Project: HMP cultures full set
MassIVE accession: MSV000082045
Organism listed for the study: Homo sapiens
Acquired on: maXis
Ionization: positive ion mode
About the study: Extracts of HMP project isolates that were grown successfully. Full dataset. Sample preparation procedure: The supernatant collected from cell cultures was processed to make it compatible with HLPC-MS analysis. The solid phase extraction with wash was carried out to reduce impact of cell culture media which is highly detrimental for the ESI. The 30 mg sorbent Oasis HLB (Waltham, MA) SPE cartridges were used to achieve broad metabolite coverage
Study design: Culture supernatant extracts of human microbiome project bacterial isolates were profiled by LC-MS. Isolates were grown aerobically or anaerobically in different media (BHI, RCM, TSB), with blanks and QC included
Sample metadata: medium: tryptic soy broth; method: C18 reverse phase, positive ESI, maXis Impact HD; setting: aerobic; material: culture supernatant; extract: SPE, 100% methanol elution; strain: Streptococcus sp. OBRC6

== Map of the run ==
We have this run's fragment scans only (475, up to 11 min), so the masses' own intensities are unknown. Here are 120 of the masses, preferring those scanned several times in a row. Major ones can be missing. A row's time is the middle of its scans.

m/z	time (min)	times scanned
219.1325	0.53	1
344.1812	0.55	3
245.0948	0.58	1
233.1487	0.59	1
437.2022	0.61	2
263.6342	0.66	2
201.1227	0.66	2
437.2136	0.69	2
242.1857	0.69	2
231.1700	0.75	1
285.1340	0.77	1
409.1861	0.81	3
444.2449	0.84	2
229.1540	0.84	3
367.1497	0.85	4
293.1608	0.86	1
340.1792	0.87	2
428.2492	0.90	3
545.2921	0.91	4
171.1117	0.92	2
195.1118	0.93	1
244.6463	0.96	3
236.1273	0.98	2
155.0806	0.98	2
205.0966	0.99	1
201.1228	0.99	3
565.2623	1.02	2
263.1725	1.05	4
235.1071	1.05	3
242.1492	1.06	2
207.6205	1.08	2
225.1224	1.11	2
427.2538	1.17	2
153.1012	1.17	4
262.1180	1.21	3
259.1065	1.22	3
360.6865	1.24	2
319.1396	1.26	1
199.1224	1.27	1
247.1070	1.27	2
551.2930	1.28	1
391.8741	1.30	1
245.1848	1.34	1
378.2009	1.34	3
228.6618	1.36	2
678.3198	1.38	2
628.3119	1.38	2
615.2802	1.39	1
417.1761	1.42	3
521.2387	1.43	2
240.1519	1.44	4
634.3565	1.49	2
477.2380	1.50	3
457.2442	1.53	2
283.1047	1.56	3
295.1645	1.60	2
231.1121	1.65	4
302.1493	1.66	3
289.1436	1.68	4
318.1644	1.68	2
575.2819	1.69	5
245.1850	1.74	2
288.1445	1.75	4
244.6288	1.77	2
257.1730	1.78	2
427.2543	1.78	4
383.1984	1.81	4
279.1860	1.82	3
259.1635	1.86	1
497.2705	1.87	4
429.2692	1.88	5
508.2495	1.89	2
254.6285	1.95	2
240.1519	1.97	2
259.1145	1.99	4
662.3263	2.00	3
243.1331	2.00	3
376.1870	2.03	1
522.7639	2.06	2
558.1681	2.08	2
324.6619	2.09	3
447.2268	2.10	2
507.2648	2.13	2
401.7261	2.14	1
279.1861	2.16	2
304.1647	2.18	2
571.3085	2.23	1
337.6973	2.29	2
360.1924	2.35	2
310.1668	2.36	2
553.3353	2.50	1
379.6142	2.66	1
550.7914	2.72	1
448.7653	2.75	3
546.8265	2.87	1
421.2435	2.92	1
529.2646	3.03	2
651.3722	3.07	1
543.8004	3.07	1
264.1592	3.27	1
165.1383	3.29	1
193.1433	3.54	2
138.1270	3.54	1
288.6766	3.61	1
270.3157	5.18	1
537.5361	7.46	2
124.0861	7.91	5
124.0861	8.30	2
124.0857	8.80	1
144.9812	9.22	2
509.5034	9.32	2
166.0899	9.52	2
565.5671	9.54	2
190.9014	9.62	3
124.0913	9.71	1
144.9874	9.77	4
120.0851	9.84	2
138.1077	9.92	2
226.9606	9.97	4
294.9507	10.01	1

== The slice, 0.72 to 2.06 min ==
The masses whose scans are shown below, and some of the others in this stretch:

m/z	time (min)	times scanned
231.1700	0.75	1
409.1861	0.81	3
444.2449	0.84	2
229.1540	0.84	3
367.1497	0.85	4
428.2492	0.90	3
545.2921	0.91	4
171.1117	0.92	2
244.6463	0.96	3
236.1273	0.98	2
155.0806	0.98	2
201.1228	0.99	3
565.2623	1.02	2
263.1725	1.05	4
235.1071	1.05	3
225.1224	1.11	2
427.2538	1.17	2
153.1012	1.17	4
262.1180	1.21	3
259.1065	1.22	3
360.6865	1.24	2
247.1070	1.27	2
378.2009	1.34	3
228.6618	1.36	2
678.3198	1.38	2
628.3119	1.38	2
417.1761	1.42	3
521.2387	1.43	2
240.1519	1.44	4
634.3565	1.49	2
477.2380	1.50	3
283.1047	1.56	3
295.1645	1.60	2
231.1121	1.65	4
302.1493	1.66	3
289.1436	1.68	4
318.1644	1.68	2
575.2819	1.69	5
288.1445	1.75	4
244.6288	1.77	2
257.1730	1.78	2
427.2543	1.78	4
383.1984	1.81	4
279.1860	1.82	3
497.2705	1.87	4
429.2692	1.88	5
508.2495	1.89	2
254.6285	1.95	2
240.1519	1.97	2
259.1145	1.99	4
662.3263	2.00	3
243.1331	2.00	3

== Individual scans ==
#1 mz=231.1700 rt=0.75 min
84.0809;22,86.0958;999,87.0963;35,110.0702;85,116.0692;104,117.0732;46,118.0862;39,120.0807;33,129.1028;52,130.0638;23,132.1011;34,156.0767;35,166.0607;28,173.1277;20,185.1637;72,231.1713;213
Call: Ion formula C11H23N2O3+; adduct and structure open. Confidence 1.00. Class: Carboxylic acids and derivatives.
Assigned peaks:
86.0958: C5H12N+
116.0692: C5H10NO2+
129.1028: C6H13N2O+
185.1637: C10H21N2O+ (CH2O2 lost)
231.1713: precursor

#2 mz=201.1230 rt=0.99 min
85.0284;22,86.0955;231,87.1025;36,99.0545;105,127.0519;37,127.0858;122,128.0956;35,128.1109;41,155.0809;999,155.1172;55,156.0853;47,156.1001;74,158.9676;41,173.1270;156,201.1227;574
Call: C9H17N2O3+; most likely C9H16N2O3 as [M+H]+. No structure assigned. Confidence 0.96. Class: Carboxylic acids and derivatives.
Assigned peaks:
86.0955: C5H12N+
99.0545: C4H7N2O+
127.0858: C6H11N2O+ (C3H6O2 lost)
155.0809: C7H11N2O2+ (C2H6O lost)
155.1172: C8H15N2O+ (CH2O2 lost)
173.1270: C8H17N2O2+ (CO lost)
201.1227: precursor
Structure candidates for C9H16N2O3 [M+H]+, most likely first:
CC(C)CC1N=C(O)C(CO)N=C1O 0.32
Cyclo-(Ile-Ser), CCC(C)C1NC(=O)C(CO)NC1=O 0.15
1,3-diethyl-6-(hydroxymethyl)piperazine-2,5-dione, CCC1NC(=O)C(CO)N(CC)C1=O 0.06
other 0.47

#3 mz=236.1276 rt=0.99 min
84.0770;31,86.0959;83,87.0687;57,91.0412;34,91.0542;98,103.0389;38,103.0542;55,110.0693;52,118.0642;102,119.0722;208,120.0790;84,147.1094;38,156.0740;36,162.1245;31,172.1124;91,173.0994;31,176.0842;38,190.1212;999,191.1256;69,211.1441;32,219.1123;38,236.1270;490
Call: C13H18NO3+; most likely C13H17NO3 as [M+H]+. No structure assigned. Confidence 0.94. Class: Carboxylic acids and derivatives.
Assigned peaks:
86.0959: C5H12N+
91.0542: C7H7+
103.0542: C8H7+
118.0642: C8H8N+
119.0722: C8H9N+•
172.1124: C12H14N+ (CH2O2 + H2O lost)
190.1212: C12H16NO+ (CH2O2 lost)
236.1270: precursor
Structure candidates for C13H17NO3 [M+H]+, most likely first:
CC(=O)C(C)NC(Cc1ccccc1)C(=O)O (in silico) 0.19
other 0.81

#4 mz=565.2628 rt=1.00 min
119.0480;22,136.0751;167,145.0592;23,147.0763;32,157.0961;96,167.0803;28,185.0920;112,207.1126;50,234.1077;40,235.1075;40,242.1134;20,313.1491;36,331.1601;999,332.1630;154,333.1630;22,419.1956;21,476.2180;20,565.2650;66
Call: C25H37N6O9+; most likely C25H36N6O9 as [M+H]+. No structure assigned. Confidence 0.99. Class: Polypeptides.
Assigned peaks:
136.0751: C8H10NO+
157.0961: C7H13N2O2+
185.0920: C8H13N2O3+
207.1126: C11H15N2O2+
235.1075: C12H15N2O3+
331.1601: C13H23N4O6+
565.2650: precursor
Structure candidates for C25H36N6O9 [M+H]+, most likely first:
CC(N)C(=O)NC(Cc1ccc(O)cc1)C(=O)N1CCCC1C(=O)NC(CO)C(=O)NCC(=O)NC(C)C(=O)O (in silico) 0.10
CC(NC(=O)CNC(=O)C(CO)NC(=O)C1CCCN1C(=O)C(C)NC(=O)C(N)Cc1ccc(O)cc1)C(=O)O (in silico) 0.03
other 0.87

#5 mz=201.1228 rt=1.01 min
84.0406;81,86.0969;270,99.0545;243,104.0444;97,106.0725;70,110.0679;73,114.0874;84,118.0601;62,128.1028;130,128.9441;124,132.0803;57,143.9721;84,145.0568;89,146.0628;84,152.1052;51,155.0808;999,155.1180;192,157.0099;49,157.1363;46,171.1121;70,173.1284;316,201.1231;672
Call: C9H17N2O3+; most likely C9H16N2O3 as [M+H]+. No structure assigned. Confidence 0.93. Class: Carboxylic acids and derivatives.
Assigned peaks:
86.0969: C5H12N+
99.0545: C4H7N2O+
155.0808: C7H11N2O2+ (C2H6O lost)
155.1180: C8H15N2O+ (CH2O2 lost)
171.1121: C8H15N2O2+ (CH2O lost)
173.1284: C8H17N2O2+ (CO lost)
201.1231: precursor
Structure candidates for C9H16N2O3 [M+H]+, most likely first:
CC(C)CC1N=C(O)C(CO)N=C1O 0.32
Cyclo-(Ile-Ser), CCC(C)C1NC(=O)C(CO)NC1=O 0.15
1,3-diethyl-6-(hydroxymethyl)piperazine-2,5-dione, CCC1NC(=O)C(CO)N(CC)C1=O 0.06
other 0.47

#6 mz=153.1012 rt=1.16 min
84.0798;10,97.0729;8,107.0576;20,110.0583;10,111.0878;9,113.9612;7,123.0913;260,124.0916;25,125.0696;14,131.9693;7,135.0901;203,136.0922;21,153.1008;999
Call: C8H13N2O+; most likely C8H12N2O as [M+H]+. No structure assigned. Confidence 0.95.
Assigned peaks:
123.0913: C7H11N2+ (CH2O lost)
125.0696: C6H9N2O+ (C2H4 lost)
135.0901: C8H11N2+ (H2O lost)
153.1008: precursor

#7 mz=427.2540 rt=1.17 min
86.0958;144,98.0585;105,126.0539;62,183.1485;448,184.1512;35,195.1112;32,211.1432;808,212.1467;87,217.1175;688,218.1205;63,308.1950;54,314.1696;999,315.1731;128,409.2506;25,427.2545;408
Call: C20H35N4O6+; most likely C20H34N4O6 as [M+H]+. No structure assigned. Confidence 0.99. Class: Polypeptides.
Assigned peaks:
86.0958: C5H12N+
126.0539: C6H8NO2+
183.1485: C10H19N2O+
211.1432: C11H19N2O2+
217.1175: C9H17N2O4+
308.1950: C16H26N3O3+
314.1696: C14H24N3O5+
427.2545: precursor
Structure candidates for C20H34N4O6 [M+H]+, most likely first:
CC(C)CC(N)C(=O)N1CCCC1C(=O)N1CCCC1C(=O)NC(C(=O)O)C(C)O (in silico) 0.12
CCC(C)C(N)C(=O)N1CCCC1C(=O)N1CCCC1C(=O)NC(C(=O)O)C(C)O (in silico) 0.08
other 0.80

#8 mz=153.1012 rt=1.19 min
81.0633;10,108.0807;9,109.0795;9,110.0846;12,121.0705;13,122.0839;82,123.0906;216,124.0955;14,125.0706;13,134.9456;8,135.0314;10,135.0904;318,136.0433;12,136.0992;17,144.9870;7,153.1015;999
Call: C8H13N2O+; most likely C8H12N2O as [M+H]+. No structure assigned. Confidence 0.96.
Assigned peaks:
122.0839: C7H10N2+•
123.0906: C7H11N2+ (CH2O lost)
125.0706: C6H9N2O+ (C2H4 lost)
135.0904: C8H11N2+ (H2O lost)
153.1015: precursor

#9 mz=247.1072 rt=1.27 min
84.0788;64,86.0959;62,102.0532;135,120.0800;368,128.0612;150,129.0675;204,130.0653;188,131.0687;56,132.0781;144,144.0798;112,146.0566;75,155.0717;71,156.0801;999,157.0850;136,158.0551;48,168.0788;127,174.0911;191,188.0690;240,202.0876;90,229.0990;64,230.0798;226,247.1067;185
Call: C13H15N2O3+; most likely C13H14N2O3 as [M+H]+. No structure assigned. Confidence 0.96.
Assigned peaks:
128.0612: C10H8+•
130.0653: C9H8N+
144.0798: C10H10N+
156.0801: C11H10N+ (C2H5NO3 lost)
168.0788: C9H12O3+•
174.0911: C11H12NO+ (C2H3NO2 lost)
188.0690: C11H10NO2+ (C2H5NO lost)
230.0798: C13H12NO3+ (NH3 lost)
247.1067: precursor
Structure candidates for C13H14N2O3 [M+H]+, most likely first:
O=C(O)C1Cc2c([nH]c3ccccc23)C(CO)N1 0.50
O=C(O)C1Cc2c([nH]c3ccccc23)CN1CO 0.04
N-Acetyltryptophan, CC(=O)NC(Cc1c[nH]c2ccccc12)C(=O)O 0.03
other 0.43

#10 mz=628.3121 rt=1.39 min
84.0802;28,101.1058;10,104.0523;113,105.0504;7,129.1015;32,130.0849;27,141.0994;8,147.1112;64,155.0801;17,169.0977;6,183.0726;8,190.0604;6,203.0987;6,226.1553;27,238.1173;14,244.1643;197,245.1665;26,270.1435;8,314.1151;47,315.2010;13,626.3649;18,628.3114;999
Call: C27H46N7O8S+; most likely C27H45N7O8S as [M+H]+. No structure assigned. Confidence 0.97. Class: Polypeptides.
Assigned peaks:
84.0802: C5H10N+
101.1058: C5H13N2+
104.0523: C4H10NS+
129.1015: C6H13N2O+
130.0849: C6H12NO2+
155.0801: C7H11N2O2+
226.1553: C11H20N3O2+
238.1173: C11H16N3O3+
244.1643: C11H22N3O3+
315.2010: C14H27N4O4+
628.3114: precursor
Structure candidates for C27H45N7O8S [M+H]+, most likely first:
CSCCC(NC(=O)C(C)NC(=O)C1CCC(=O)N1)C(=O)NC(C)C(=O)N1CCCC1C(=O)NC(CCCCN)C(=O)O (in silico) 0.20
other 0.80

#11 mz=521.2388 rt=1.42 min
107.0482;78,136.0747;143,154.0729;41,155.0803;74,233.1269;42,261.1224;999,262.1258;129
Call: Ion formula C28H33N4O6+; adduct and structure open. Confidence 1.00. Class: Carboxylic acids and derivatives.
Assigned peaks:
107.0482: C7H7O+
136.0747: C8H10NO+
155.0803: C7H11N2O2+
233.1269: C13H17N2O2+
261.1224: C14H17N2O3+

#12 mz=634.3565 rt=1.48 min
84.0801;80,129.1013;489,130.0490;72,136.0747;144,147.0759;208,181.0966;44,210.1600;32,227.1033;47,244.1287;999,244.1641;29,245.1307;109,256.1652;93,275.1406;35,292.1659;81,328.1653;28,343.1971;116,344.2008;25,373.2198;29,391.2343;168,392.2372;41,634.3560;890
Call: C30H48N7O8+; most likely C30H47N7O8 as [M+H]+. No structure assigned. Confidence 0.99. Class: Carboxylic acids and derivatives.
Assigned peaks:
84.0801: C5H10N+
129.1013: C6H13N2O+
130.0490: C5H8NO3+
136.0747: C8H10NO+
147.0759: C5H11N2O3+
181.0966: C9H13N2O2+
256.1652: C12H22N3O3+
292.1659: C15H22N3O3+
343.1971: C15H27N4O5+
634.3560: precursor
Structure candidates for C30H47N7O8 [M+H]+, most likely first:
CC(C)C(NC(=O)C(CCCCN)NC(=O)C(N)Cc1ccc(O)cc1)C(=O)N1CCCC1C(=O)NC(CCC(N)=O)C(=O)O (in silico) 0.21
CC(C)C(NC(=O)C(Cc1ccc(O)cc1)NC(=O)C(N)CCCCN)C(=O)N1CCCC1C(=O)NC(CCC(N)=O)C(=O)O (in silico) 0.04
other 0.75

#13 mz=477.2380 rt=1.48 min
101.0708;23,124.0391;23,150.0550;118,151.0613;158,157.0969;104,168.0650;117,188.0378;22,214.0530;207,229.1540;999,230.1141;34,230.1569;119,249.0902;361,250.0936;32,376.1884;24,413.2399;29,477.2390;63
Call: Ion formula C20H37N4O7S+; adduct and structure open. Confidence 0.95. Class: Polypeptides.
Assigned peaks:
150.0550: C8H8NO2+
151.0613: C6H7N4O+
157.0969: C7H13N2O2+
168.0650: C8H10NO3+
214.0530: C9H12NO3S+
229.1540: C11H21N2O3+
477.2390: precursor

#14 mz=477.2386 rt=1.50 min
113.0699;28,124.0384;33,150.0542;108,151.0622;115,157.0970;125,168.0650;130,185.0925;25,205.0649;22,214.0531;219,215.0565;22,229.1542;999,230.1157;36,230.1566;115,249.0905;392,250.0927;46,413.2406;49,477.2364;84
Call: C20H37N4O7S+; most likely C20H36N4O7S as [M+H]+. No structure assigned. Confidence 0.92. Class: Polypeptides.
Assigned peaks:
150.0542: C8H8NO2+
157.0970: C7H13N2O2+
168.0650: C8H10NO3+
214.0531: C9H12NO3S+
229.1542: C11H21N2O3+
477.2364: precursor
Structure candidates for C20H36N4O7S [M+H]+, most likely first:
CCC(C)C(NC(=O)C1CCCN1C(=O)C(CCS(C)=O)NC(=O)C(N)C(C)O)C(=O)O (in silico) 0.08
CC(C)CC(NC(=O)C1CCCN1C(=O)C(CCS(C)=O)NC(=O)C(N)C(C)O)C(=O)O (in silico) 0.03
other 0.89

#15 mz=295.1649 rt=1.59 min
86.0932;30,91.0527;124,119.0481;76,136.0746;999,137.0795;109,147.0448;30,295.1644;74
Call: H-Tyr-Leu-OH, C15H22N2O4, [M+H]+, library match (level 2). SMILES CC(C)CC(NC(=O)C(N)Cc1ccc(O)cc1)C(=O)O Alternative with the same formula: H-Tyr-Ile-OH (CCC(C)C(NC(=O)C(N)Cc1ccc(O)cc1)C(=O)O). (Carboxylic acids and derivatives).
Assigned peaks:
119.0481: C8H7O+
136.0746: C8H10NO+
147.0448: C9H7O2+
295.1644: precursor

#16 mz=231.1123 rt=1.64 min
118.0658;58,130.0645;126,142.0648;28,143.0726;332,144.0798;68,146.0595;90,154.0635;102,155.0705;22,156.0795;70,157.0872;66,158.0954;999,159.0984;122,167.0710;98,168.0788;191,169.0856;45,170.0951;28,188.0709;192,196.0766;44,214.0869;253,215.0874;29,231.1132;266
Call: [M+H]+, C13H14N2O2, CC1NC(C(=O)O)Cc2c1[nH]c1ccccc21, Tetrahydroharman-3-carboxylic acid [level 2]. (Alkaloids and derivatives / Harmala alkaloids).
Assigned peaks:
118.0658: C8H8N+
130.0645: C9H8N+ indolylmethyl (quinolinium)
142.0648: C10H8N+ (C3H7NO2 lost)
143.0726: C10H9N+•
144.0798: C10H10N+ (C3H5NO2 lost)
146.0595: C9H8NO+ (C4H7NO lost)
154.0635: C11H8N+ (C2H7NO2 lost)
156.0795: C11H10N+ (C2H5NO2 lost)
158.0954: C11H12N+ (C2H3NO2 lost)
170.0951: C12H12N+ (CH3NO2 lost)
188.0709: C11H10NO2+ (C2H5N lost)
196.0766: C13H10NO+ (H2O + NH3 lost)
214.0869: C13H12NO2+ (NH3 lost)
231.1132: precursor

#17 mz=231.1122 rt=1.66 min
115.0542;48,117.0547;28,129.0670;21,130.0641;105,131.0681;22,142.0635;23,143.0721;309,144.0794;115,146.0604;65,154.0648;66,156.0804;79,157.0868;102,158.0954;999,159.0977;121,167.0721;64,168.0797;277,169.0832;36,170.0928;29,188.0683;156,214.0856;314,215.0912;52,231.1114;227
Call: [M+H]+ of Tetrahydroharman-3-carboxylic acid (C13H14N2O2); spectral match. CC1NC(C(=O)O)Cc2c1[nH]c1ccccc21. Belongs to Harmala alkaloids.
Assigned peaks:
115.0542: C9H7+
130.0641: C9H8N+ indolylmethyl (quinolinium)
142.0635: C10H8N+ (C3H7NO2 lost)
143.0721: C10H9N+•
144.0794: C10H10N+ (C3H5NO2 lost)
146.0604: C9H8NO+ (C4H7NO lost)
154.0648: C11H8N+ (C2H7NO2 lost)
156.0804: C11H10N+ (C2H5NO2 lost)
158.0954: C11H12N+ (C2H3NO2 lost)
168.0797: C12H10N+ (CH5NO2 lost)
214.0856: C13H12NO2+ (NH3 lost)
231.1114: precursor

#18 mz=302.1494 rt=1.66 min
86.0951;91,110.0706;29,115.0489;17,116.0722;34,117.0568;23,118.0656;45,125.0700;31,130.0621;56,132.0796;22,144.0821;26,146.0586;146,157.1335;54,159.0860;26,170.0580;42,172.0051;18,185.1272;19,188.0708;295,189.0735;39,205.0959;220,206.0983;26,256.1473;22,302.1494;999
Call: Ion formula C16H20N3O3+; adduct and structure open. Confidence 0.98. Class: Carboxylic acids and derivatives.
Assigned peaks:
86.0951: C5H12N+
110.0706: C5H8N3+
115.0489: C4H7N2O2+
118.0656: C8H8N+
125.0700: C6H9N2O+
132.0796: C9H10N+
146.0586: C9H8NO+
188.0708: C11H10NO2+
205.0959: C11H13N2O2+ (C5H7NO lost)
302.1494: precursor

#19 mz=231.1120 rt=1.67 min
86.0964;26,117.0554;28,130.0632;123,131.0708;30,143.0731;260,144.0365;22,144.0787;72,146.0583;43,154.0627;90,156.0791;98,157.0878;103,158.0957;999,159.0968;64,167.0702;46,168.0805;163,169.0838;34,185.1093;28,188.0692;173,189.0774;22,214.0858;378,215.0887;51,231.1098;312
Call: Level 2: Tetrahydroharman-3-carboxylic acid | C13H14N2O2 | [M+H]+ | CC1NC(C(=O)O)Cc2c1[nH]c1ccccc21. Belongs to Harmala alkaloids.
Assigned peaks:
143.0731: C10H9N+•
156.0791: C11H10N+ (C2H5NO2 lost)
157.0878: C11H11N+•
158.0957: C11H12N+ (C2H3NO2 lost)
168.0805: C12H10N+ (CH5NO2 lost)
188.0692: C11H10NO2+ (C2H5N lost)
214.0858: C13H12NO2+ (NH3 lost)
231.1098: precursor

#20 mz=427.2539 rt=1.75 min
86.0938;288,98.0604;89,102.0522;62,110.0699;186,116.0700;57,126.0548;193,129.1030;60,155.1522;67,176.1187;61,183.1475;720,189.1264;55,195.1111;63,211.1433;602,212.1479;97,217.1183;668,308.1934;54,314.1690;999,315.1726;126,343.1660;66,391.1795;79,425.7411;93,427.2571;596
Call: C20H35N4O6+; most likely C20H34N4O6 as [M+H]+. No structure assigned. Confidence 0.95. Class: Polypeptides.
Assigned peaks:
98.0604: C5H8NO+
110.0699: C5H8N3+
116.0700: C5H10NO2+
126.0548: C6H8NO2+
129.1030: C6H13N2O+
183.1475: C10H19N2O+
189.1264: C13H17O+
195.1111: C10H15N2O2+
211.1433: C11H19N2O2+
217.1183: C9H17N2O4+
314.1690: C14H24N3O5+
427.2571: precursor
Structure candidates for C20H34N4O6 [M+H]+, most likely first:
CC(C)CC(N)C(=O)N1CCCC1C(=O)N1CCCC1C(=O)NC(C(=O)O)C(C)O (in silico) 0.12
CCC(C)C(N)C(=O)N1CCCC1C(=O)N1CCCC1C(=O)NC(C(=O)O)C(C)O (in silico) 0.08
other 0.80

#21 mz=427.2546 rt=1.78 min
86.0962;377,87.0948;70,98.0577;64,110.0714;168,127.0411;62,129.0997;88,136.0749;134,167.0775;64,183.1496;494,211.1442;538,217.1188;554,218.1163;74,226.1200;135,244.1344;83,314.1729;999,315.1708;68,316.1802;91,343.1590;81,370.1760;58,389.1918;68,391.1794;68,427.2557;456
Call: C20H35N4O6+; most likely C20H34N4O6 as [M+H]+. No structure assigned. Confidence 0.92. Class: Polypeptides.
Assigned peaks:
86.0962: C5H12N+
110.0714: C5H8N3+
136.0749: C8H10NO+
183.1496: C10H19N2O+
211.1442: C11H19N2O2+
217.1188: C9H17N2O4+
218.1163: C13H16NO2+
314.1729: C19H24NO3+
315.1708: C18H23N2O3+
343.1590: C14H23N4O6+ (C6H12 lost)
427.2557: precursor
Structure candidates for C20H34N4O6 [M+H]+, most likely first:
CC(C)CC(N)C(=O)N1CCCC1C(=O)N1CCCC1C(=O)NC(C(=O)O)C(C)O (in silico) 0.12
CCC(C)C(N)C(=O)N1CCCC1C(=O)N1CCCC1C(=O)NC(C(=O)O)C(C)O (in silico) 0.08
other 0.80

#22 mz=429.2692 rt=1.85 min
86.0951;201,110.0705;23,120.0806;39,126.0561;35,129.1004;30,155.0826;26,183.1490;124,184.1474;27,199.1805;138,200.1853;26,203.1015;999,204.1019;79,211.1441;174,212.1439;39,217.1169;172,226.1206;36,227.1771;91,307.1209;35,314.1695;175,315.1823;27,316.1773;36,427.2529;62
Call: C20H37N4O6+; most likely C20H36N4O6 as [M+H]+. No structure assigned. Confidence 0.94. Class: Polypeptides.
Assigned peaks:
86.0951: C5H12N+
183.1490: C10H19N2O+
199.1805: C11H23N2O+
203.1015: C8H15N2O4+
211.1441: C11H19N2O2+
217.1169: C9H17N2O4+
227.1771: C17H23+
314.1695: C14H24N3O5+

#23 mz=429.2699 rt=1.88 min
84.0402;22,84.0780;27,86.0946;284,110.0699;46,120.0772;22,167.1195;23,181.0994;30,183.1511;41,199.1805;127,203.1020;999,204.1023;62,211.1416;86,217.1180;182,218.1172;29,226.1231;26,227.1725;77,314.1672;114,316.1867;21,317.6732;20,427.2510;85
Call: C20H37N4O6+; most likely C20H36N4O6 as [M+H]+. No structure assigned. Confidence 0.94. Class: Polypeptides.
Assigned peaks:
110.0699: C5H8N3+
199.1805: C11H23N2O+
203.1020: C8H15N2O4+
204.1023: C12H14NO2+
217.1180: C9H17N2O4+

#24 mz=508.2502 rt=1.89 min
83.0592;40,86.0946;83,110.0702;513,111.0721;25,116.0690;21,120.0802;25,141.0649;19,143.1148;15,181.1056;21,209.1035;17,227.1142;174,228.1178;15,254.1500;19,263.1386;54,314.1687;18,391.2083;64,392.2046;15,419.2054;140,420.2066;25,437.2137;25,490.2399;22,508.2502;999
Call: C22H34N7O7+; most likely C22H33N7O7 as [M+H]+. No structure assigned. Confidence 0.92. Class: Polypeptides.
Assigned peaks:
83.0592: C4H7N2+
110.0702: C5H8N3+
181.1056: C7H17O5+
227.1142: C9H15N4O3+
263.1386: C14H19N2O3+
391.2083: C18H27N6O4+
437.2137: C19H29N6O6+ (C3H5NO lost)
490.2399: C22H32N7O6+ (H2O lost)
508.2502: precursor
Structure candidates for C22H33N7O7 [M+H]+, most likely first:
CCC(C)C(NC(=O)CNC(=O)C1CCC(=O)N1)C(=O)NC(Cc1cnc[nH]1)C(=O)NC(C)C(=O)O (in silico) 0.21
other 0.79

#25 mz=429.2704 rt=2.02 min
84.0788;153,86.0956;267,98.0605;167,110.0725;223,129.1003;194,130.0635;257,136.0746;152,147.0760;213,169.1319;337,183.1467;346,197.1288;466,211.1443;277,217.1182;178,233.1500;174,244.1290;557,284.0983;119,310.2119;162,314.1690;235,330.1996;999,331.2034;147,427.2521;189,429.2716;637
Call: Ion formula C20H37N4O6+; adduct and structure open. Confidence 1.00.
Assigned peaks:
86.0956: C5H12N+
98.0605: C5H8NO+
136.0746: C8H10NO+
147.0760: C5H11N2O3+
169.1319: C9H17N2O+
197.1288: C10H17N2O2+
211.1443: C11H19N2O2+
217.1182: C9H17N2O4+
233.1500: C10H21N2O4+
244.1290: C10H18N3O4+
284.0983: C12H16N2O6+•
310.2119: C16H28N3O3+
314.1690: C14H24N3O5+
330.1996: C15H28N3O5+ (C5H9NO lost)
429.2716: precursor

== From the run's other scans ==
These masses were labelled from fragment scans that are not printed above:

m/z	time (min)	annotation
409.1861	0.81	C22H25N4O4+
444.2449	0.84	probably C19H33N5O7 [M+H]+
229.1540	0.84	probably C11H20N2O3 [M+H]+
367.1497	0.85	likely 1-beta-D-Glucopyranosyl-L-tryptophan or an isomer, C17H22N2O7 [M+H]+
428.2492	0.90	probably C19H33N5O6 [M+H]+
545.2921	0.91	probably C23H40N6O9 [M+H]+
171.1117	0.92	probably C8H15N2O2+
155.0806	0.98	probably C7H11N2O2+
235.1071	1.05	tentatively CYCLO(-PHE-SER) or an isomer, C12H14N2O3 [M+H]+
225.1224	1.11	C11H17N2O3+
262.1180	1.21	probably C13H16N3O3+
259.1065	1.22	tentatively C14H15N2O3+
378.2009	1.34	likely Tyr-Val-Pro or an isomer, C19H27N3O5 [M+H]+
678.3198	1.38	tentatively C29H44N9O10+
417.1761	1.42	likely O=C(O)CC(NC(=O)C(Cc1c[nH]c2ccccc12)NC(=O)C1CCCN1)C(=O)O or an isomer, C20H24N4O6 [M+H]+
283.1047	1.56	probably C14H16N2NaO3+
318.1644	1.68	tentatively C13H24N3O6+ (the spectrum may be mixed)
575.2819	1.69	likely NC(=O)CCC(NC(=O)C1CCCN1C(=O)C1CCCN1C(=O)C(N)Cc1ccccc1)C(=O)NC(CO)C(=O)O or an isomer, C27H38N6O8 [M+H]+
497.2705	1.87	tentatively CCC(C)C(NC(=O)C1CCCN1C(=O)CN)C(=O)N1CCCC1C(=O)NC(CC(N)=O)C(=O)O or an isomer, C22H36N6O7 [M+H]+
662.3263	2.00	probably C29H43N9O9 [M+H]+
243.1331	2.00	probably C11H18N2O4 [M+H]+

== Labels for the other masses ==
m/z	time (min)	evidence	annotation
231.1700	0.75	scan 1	C11H23N2O3+
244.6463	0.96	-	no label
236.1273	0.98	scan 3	probably C13H17NO3 [M+H]+
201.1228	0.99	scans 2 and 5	probably C9H16N2O3 [M+H]+
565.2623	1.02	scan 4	probably C25H36N6O9 [M+H]+
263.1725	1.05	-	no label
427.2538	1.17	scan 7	probably C20H34N4O6 [M+H]+
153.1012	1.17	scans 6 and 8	probably C8H12N2O [M+H]+
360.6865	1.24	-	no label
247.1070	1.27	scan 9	probably C13H14N2O3 [M+H]+
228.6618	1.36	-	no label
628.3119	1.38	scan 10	probably C27H45N7O8S [M+H]+
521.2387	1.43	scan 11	C28H33N4O6+
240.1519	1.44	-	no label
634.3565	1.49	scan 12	probably C30H47N7O8 [M+H]+
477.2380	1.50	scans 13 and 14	probably C20H36N4O7S [M+H]+
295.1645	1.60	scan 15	putatively H-Tyr-Leu-OH or an isomer, C15H22N2O4 [M+H]+
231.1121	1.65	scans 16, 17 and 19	putatively Tetrahydroharman-3-carboxylic acid, C13H14N2O2 [M+H]+
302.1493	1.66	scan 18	C16H20N3O3+
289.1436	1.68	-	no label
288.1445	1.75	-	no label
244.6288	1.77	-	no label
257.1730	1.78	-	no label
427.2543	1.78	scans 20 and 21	probably C20H34N4O6 [M+H]+
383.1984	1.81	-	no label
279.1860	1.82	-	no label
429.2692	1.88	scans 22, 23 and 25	probably C20H36N4O6 [M+H]+
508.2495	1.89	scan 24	probably C22H33N7O7 [M+H]+
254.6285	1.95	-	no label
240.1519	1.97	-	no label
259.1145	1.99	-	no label